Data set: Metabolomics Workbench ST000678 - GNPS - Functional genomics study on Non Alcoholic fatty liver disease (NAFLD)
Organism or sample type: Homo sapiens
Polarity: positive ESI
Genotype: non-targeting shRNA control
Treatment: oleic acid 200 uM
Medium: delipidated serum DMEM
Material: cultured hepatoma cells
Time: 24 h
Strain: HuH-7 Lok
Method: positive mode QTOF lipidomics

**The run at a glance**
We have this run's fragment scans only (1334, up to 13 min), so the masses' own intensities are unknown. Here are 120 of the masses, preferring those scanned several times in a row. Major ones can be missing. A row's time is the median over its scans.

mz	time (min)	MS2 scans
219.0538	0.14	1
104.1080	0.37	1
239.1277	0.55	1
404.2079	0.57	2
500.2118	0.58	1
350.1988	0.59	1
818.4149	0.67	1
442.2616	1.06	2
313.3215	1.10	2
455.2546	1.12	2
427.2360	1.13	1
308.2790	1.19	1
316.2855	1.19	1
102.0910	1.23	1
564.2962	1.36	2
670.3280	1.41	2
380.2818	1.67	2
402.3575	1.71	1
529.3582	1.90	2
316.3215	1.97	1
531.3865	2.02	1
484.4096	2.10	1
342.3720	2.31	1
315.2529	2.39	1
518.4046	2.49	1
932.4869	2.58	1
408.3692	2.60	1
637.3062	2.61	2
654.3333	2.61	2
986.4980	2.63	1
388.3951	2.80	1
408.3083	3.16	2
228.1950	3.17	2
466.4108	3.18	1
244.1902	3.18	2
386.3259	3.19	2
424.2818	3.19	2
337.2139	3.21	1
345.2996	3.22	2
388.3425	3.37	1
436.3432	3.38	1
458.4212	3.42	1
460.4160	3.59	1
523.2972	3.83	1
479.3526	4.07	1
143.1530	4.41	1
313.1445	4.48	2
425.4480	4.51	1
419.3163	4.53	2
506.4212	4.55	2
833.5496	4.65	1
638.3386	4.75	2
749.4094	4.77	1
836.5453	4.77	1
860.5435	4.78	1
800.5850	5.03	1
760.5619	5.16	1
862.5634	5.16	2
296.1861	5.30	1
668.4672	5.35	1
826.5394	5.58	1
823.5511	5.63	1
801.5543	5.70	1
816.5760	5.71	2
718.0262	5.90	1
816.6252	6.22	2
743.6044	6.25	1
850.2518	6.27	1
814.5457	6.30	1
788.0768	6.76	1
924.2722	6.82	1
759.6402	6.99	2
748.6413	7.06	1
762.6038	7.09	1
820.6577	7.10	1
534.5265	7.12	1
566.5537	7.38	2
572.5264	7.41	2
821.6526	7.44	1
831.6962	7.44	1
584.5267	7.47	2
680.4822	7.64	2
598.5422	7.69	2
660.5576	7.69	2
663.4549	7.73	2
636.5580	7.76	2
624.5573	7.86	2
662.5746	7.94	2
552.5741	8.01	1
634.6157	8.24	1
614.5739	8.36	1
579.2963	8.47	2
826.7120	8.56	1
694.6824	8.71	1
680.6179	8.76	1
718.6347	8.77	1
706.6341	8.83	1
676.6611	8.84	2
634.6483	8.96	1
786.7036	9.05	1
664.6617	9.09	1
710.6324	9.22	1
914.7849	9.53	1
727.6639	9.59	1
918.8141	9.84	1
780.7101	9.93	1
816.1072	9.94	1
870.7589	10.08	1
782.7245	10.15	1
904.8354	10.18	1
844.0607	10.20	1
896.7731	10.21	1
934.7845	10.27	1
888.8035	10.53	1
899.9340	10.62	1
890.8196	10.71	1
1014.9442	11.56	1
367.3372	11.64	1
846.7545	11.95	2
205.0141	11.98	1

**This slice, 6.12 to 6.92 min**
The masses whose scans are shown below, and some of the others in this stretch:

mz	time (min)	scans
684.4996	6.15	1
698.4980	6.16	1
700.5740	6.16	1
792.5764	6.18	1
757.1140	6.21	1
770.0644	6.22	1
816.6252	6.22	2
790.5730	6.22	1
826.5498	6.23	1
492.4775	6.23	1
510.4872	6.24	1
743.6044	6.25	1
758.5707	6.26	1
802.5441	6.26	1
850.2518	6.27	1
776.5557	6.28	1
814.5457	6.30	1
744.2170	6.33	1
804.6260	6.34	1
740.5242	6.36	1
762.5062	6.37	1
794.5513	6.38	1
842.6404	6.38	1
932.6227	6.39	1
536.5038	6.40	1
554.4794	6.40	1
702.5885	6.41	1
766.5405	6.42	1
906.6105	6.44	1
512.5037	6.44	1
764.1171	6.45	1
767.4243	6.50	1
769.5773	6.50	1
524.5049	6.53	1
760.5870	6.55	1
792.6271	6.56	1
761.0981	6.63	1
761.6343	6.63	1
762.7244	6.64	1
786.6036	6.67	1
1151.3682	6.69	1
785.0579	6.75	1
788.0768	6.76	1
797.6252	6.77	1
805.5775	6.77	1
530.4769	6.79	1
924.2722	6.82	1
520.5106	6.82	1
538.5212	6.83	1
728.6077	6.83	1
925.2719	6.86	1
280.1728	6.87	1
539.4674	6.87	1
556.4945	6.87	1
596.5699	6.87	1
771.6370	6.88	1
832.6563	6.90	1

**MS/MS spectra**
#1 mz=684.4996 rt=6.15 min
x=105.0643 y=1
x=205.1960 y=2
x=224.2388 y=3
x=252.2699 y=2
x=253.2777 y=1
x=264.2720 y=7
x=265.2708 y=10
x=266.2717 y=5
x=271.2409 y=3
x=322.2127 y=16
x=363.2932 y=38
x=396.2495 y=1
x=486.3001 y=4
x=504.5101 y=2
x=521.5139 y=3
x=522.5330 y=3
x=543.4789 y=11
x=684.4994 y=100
C38H71NO7P+; most likely C38H70NO7P as [M+H]+. No structure assigned. Class: Glycerophospholipids.
Fragment ions:
684.4994 C38H71NO7P+ precursor
543.4789 C36H63O3+
504.5101 C34H66NO+
486.3001 C25H45NO6P+
363.2932 C26H37N+•
322.2127 C15H33NO4P+
271.2409 C20H31+
252.2699 C17H34N+
205.1960 C15H25+

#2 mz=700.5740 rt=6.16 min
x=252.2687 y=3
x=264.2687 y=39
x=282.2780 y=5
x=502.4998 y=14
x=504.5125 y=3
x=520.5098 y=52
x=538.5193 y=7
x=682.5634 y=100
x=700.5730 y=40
Fragments are those of a hexosylceramide. Mass fits HexCer 18:1;O2/16:0, C40H77NO8, as [M+H]+.
Fragment ions:
700.5730 C40H78NO8+ precursor
682.5634 C40H76NO7+ loss of H2O
538.5193 C34H68NO3+
520.5098 C34H66NO2+
502.4998 C34H64NO+
282.2780 C18H36NO+
264.2687 C18H34N+

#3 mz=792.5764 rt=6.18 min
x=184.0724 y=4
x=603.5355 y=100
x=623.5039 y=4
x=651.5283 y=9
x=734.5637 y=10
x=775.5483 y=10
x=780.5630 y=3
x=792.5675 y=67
Lipid: PG 36:2 (C42H79O10P, [M+NH4]+).
Fragment ions:
792.5675 C42H83NO10P+ precursor
775.5483 C42H80O10P+ loss of NH3
603.5355 C39H71O4+

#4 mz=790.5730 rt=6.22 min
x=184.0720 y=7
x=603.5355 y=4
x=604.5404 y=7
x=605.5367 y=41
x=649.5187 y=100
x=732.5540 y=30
Ion formula probably C46H81NO7P+. A better scan would help confirm this.
Fragment ions:
604.5404 C35H75NO4P+
603.5355 C39H71O4+
184.0720 C5H15NO4P+

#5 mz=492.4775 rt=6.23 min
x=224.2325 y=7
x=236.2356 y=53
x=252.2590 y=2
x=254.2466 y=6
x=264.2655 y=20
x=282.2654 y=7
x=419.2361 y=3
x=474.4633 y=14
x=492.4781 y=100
Tentatively the lipid Cer 32:1;O2 (C32H63NO3, [M+H-H2O]+). This ion alone may not settle the call.
Fragment ions:
492.4781 C32H62NO2+ precursor
254.2466 C16H32NO+
236.2356 C16H30N+

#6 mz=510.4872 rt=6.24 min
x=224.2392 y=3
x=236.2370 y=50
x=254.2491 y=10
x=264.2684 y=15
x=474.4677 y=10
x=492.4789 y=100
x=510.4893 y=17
Comes out with scan 5, and the two masses fit one molecule, C32H63NO3, as [M+H-H2O]+ there and [M+H]+ here. Tentatively the lipid Cer 32:1;O2 (C32H63NO3, [M+H]+).
Fragment ions:
510.4893 C32H64NO3+ precursor
492.4789 C32H62NO2+ loss of H2O
474.4677 C32H60NO+ loss of 2 H2O
264.2684 C18H34N+
254.2491 C16H32NO+
236.2370 C16H30N+

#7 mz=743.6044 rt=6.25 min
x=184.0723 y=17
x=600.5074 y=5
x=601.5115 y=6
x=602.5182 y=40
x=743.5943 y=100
Probably SM 37:2;O2, C42H83N2O6P, as [M+H]+. A better scan would help confirm this.
Fragment ions:
184.0723 C5H15NO4P+

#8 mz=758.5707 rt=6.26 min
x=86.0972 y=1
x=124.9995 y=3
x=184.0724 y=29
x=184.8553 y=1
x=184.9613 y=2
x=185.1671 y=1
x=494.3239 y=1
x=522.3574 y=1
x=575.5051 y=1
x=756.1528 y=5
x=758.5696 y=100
PC 34:2, C42H80NO8P, [M+H]+; phosphatidylcholine by its class-specific fragments.
Fragment ions:
758.5696 C42H81NO8P+ precursor
184.0724 C5H15NO4P+
124.9995 C2H6O4P+
86.0972 C5H12N+

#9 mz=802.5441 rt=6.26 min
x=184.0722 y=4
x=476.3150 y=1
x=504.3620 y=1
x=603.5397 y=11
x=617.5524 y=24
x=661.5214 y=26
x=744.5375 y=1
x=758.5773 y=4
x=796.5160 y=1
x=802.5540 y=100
The ion is best explained as C46H77NO8P+.
Fragment ions:
661.5214 C44H69O4+
184.0722 C5H15NO4P+

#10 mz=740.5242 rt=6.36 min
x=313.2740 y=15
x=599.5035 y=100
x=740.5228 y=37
Lipid: PE 36:4 (C41H74NO8P, [M+H]+).
Fragment ions:
740.5228 C41H75NO8P+ precursor
599.5035 C39H67O4+
313.2740 C19H37O3+

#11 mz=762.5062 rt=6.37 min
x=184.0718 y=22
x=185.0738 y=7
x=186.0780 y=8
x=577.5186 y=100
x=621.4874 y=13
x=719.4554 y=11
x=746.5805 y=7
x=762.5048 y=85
Elutes with scan 10, and together they fit one molecule, C41H74NO8P, as [M+H]+ there and [M+Na]+ here. The ion is then C41H74NNaO8P+.
Fragment ions:
762.5048 C41H74NNaO8P+ precursor

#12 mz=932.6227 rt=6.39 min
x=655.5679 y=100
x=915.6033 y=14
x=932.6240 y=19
The ion is C49H91NO13P+. Class: Glycerophospholipids.

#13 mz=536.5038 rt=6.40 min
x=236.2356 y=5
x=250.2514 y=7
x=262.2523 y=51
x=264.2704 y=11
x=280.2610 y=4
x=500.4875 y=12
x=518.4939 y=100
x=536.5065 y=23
C34H66NO3+; most likely C34H65NO3 as [M+H]+. No structure assigned. Class: Sphingolipids.
Fragment ions:
536.5065 C34H66NO3+ precursor
518.4939 C34H64NO2+ loss of H2O
262.2523 C18H32N+
250.2514 C17H32N+
236.2356 C16H30N+

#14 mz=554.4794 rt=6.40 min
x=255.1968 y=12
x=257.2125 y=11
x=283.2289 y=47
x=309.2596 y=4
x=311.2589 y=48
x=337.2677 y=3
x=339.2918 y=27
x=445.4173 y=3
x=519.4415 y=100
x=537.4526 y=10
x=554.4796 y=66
The ion is C33H64NO5+. Class: Glycerolipids.
Fragment ions:
554.4796 C33H64NO5+ precursor
537.4526 C33H61O5+ loss of NH3
519.4415 C33H59O4+ loss of H2O + NH3
311.2589 C19H35O3+
283.2289 C20H29N+•
257.2125 C15H29O3+
255.1968 C15H27O3+

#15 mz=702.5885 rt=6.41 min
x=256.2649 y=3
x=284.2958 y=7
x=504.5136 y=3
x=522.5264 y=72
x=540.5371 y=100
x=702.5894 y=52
[M+H]+ of C40H79NO8. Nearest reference: HexCer 34:0;O2; the fit is partial. Sum composition; the individual chains are not resolved.
Fragment ions:
702.5894 C40H80NO8+ precursor
540.5371 C34H70NO3+
522.5264 C34H68NO2+
504.5136 C34H66NO+
284.2958 C18H38NO+
256.2649 C16H34NO+

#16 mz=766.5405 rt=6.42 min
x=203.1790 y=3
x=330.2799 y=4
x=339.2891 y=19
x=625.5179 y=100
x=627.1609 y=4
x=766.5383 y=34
phosphatidylethanolamine; PE 38:5; C43H76NO8P; [M+H]+.
Fragment ions:
766.5383 C43H77NO8P+ precursor
625.5179 C41H69O4+
339.2891 C21H39O3+
330.2799 C22H36NO+

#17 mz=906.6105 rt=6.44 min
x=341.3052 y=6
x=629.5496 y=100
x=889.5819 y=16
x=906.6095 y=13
Tentatively the lipid PI 38:3 (C47H85O13P, [M+NH4]+).
Fragment ions:
906.6095 C47H89NO13P+ precursor
889.5819 C47H86O13P+ loss of NH3
629.5496 C41H73O4+
341.3052 C21H41O3+

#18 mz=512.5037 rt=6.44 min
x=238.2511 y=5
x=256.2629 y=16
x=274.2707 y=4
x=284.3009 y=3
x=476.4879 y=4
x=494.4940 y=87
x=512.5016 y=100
Lipid Cer 32:0;O2 (C32H65NO3, [M+H]+); chains and positions are not fixed.
Fragment ions:
512.5016 C32H66NO3+ precursor
494.4940 C32H64NO2+ loss of H2O
256.2629 C16H34NO+

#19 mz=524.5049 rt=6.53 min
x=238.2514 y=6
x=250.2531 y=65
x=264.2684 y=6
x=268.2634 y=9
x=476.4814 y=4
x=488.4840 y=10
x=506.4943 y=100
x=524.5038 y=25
Tentatively the lipid Cer 33:1;O2 (C33H65NO3, [M+H]+).
Fragment ions:
524.5038 C33H66NO3+ precursor
506.4943 C33H64NO2+ loss of H2O
488.4840 C33H62NO+ loss of 2 H2O
268.2634 C17H34NO+
264.2684 C18H34N+
250.2531 C17H32N+
238.2514 C16H32N+

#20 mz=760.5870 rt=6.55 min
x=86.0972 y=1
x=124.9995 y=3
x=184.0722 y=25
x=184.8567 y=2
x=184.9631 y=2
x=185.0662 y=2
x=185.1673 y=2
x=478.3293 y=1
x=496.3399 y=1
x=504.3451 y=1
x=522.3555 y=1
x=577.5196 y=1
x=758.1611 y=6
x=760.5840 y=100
phosphatidylcholine; PC 34:1; C42H82NO8P; [M+H]+.
Fragment ions:
760.5840 C42H83NO8P+ precursor
577.5196 C37H69O4+
522.3555 C26H53NO7P+
496.3399 C24H51NO7P+
184.0722 C5H15NO4P+
124.9995 C2H6O4P+
86.0972 C5H12N+

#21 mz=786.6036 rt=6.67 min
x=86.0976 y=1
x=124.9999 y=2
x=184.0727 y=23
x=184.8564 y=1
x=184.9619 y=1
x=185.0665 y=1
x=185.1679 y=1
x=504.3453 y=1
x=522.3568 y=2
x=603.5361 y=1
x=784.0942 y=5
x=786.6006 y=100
Lipid: PC 36:2 (C44H84NO8P, [M+H]+).
Fragment ions:
786.6006 C44H85NO8P+ precursor
522.3568 C26H53NO7P+
504.3453 C26H51NO6P+
184.0727 C5H15NO4P+
124.9999 C2H6O4P+

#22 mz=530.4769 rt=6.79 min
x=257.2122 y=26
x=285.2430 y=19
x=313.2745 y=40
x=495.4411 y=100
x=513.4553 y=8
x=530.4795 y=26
Level 3: DG 28:0 | C31H60O5 | [M+NH4]+.
Fragment ions:
530.4795 C31H64NO5+ precursor
495.4411 C31H59O4+ loss of H2O + NH3
313.2745 C19H37O3+
285.2430 C17H33O3+
257.2122 C15H29O3+

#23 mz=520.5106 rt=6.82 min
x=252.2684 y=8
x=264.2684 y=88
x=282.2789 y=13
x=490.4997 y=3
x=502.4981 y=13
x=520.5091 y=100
The ion is C34H66NO2+.
Fragment ions:
520.5091 C34H66NO2+ precursor
502.4981 C34H64NO+ loss of H2O
282.2789 C18H36NO+
264.2684 C18H34N+
252.2684 C17H34N+

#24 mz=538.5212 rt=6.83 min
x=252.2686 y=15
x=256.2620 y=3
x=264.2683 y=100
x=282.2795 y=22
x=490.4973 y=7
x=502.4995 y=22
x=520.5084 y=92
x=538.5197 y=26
Lipid: Cer 18:1;O2/16:0 (C34H67NO3, [M+H]+).
Fragment ions:
538.5197 C34H68NO3+ precursor
520.5084 C34H66NO2+ loss of H2O
502.4995 C34H64NO+ loss of 2 H2O
490.4973 C33H64NO+ loss of CH4O2
282.2795 C18H36NO+
264.2683 C18H34N+
252.2686 C17H34N+

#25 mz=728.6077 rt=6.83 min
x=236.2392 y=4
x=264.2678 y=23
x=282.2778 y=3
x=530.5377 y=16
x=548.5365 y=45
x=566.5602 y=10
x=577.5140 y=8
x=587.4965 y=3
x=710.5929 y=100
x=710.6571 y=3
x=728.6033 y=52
C42H82NO8+; most likely C42H81NO8 as [M+H]+. No structure assigned.
Fragment ions:
728.6033 C42H82NO8+ precursor
710.5929 C42H80NO7+ loss of H2O
548.5365 C36H70NO2+
264.2678 C18H34N+

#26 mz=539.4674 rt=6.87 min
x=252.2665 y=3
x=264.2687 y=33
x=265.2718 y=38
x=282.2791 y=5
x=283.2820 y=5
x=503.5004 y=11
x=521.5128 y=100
Ion formula probably C33H63O5+. Much of the strong signal is not assigned to this ion.

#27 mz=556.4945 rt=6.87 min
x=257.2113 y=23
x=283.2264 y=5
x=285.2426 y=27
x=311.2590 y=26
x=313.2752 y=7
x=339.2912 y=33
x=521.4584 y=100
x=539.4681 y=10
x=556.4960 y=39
DG 30:1, C33H62O5, [M+NH4]+; diacylglycerol by its class-specific fragments.
Fragment ions:
556.4960 C33H66NO5+ precursor
539.4681 C33H63O5+ loss of NH3
521.4584 C33H61O4+ loss of H2O + NH3
339.2912 C21H39O3+
313.2752 C19H37O3+
311.2590 C19H35O3+
285.2426 C17H33O3+
283.2264 C17H31O3+
257.2113 C15H29O3+

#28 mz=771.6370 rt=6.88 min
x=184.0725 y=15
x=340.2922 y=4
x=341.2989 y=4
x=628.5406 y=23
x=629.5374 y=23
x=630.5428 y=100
Tentatively the lipid SM 39:2;O2 (C44H87N2O6P, [M+H]+).
Fragment ions:
628.5406 C37H75NO4P+
184.0725 C5H15NO4P+

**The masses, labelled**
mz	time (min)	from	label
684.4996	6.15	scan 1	probably C38H70NO7P [M+H]+
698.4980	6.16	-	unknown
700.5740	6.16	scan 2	HexCer 18:1;O2/16:0, C40H77NO8 [M+H]+
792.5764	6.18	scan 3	PG 36:2 or its isomer BMP, C42H79O10P [M+NH4]+
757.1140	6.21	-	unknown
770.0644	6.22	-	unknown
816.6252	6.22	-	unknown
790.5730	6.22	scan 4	tentatively C46H81NO7P+
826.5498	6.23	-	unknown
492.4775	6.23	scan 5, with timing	probably [M+H-H2O]+ of the molecule that gives 510.4872 (tentatively Cer 32:1;O2)
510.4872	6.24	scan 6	tentatively Cer 32:1;O2, C32H63NO3 [M+H]+
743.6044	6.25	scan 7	likely SM 37:2;O2, C42H83N2O6P [M+H]+
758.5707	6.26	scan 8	PC 34:2, C42H80NO8P [M+H]+
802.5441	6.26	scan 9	C46H77NO8P+
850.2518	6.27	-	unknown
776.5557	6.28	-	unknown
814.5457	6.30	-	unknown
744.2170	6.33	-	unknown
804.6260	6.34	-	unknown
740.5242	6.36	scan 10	PE 36:4, C41H74NO8P [M+H]+
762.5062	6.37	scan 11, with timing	probably [M+Na]+ of the molecule that gives 740.5242 (PE 36:4)
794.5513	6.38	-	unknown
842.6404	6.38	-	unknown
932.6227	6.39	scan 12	C49H91NO13P+
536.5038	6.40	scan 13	probably C34H65NO3 [M+H]+
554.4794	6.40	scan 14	C33H64NO5+
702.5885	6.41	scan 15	tentatively HexCer 34:0;O2 or an isomer, C40H79NO8 [M+H]+
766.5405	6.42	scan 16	PE 38:5, C43H76NO8P [M+H]+
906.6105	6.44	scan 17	tentatively PI 38:3, C47H85O13P [M+NH4]+
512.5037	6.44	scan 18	Cer 32:0;O2, C32H65NO3 [M+H]+
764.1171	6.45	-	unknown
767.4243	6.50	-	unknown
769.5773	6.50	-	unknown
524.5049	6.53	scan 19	tentatively Cer 33:1;O2, C33H65NO3 [M+H]+
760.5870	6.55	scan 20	PC 34:1, C42H82NO8P [M+H]+
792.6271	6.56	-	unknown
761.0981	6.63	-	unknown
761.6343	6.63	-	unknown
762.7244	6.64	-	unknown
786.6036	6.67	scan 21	PC 36:2, C44H84NO8P [M+H]+
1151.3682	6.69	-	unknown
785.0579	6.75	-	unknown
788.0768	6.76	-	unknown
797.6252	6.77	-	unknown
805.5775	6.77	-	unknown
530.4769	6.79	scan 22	DG 28:0, C31H60O5 [M+NH4]+
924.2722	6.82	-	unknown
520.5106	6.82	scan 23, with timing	probably [M+H-H2O]+ of the molecule that gives 538.5212 (Cer 18:1;O2/16:0)
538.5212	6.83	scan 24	Cer 18:1;O2/16:0, C34H67NO3 [M+H]+
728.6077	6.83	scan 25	probably C42H81NO8 [M+H]+
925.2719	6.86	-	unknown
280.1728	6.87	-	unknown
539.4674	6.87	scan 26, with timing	probably [M+H]+ of the molecule that gives 556.4945 (DG 30:1)
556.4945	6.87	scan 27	DG 30:1, C33H62O5 [M+NH4]+
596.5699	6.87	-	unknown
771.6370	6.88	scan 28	tentatively SM 39:2;O2, C44H87N2O6P [M+H]+
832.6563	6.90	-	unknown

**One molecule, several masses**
- At 6.24 min, 2 masses probably come from one molecule, tentatively Cer 32:1;O2 (C32H63NO3): 510.4872 [M+H]+ and 492.4775 [M+H-H2O]+.
- At 6.36 min, 2 masses probably come from one molecule, PE 36:4 (C41H74NO8P): 740.5242 [M+H]+ and 762.5062 [M+Na]+.
- At 6.83 min, 2 masses probably come from one molecule, Cer 18:1;O2/16:0 (C34H67NO3): 538.5212 [M+H]+ and 520.5106 [M+H-H2O]+.
- At 6.87 min, 2 masses probably come from one molecule, DG 30:1 (C33H62O5): 556.4945 [M+NH4]+ and 539.4674 [M+H]+.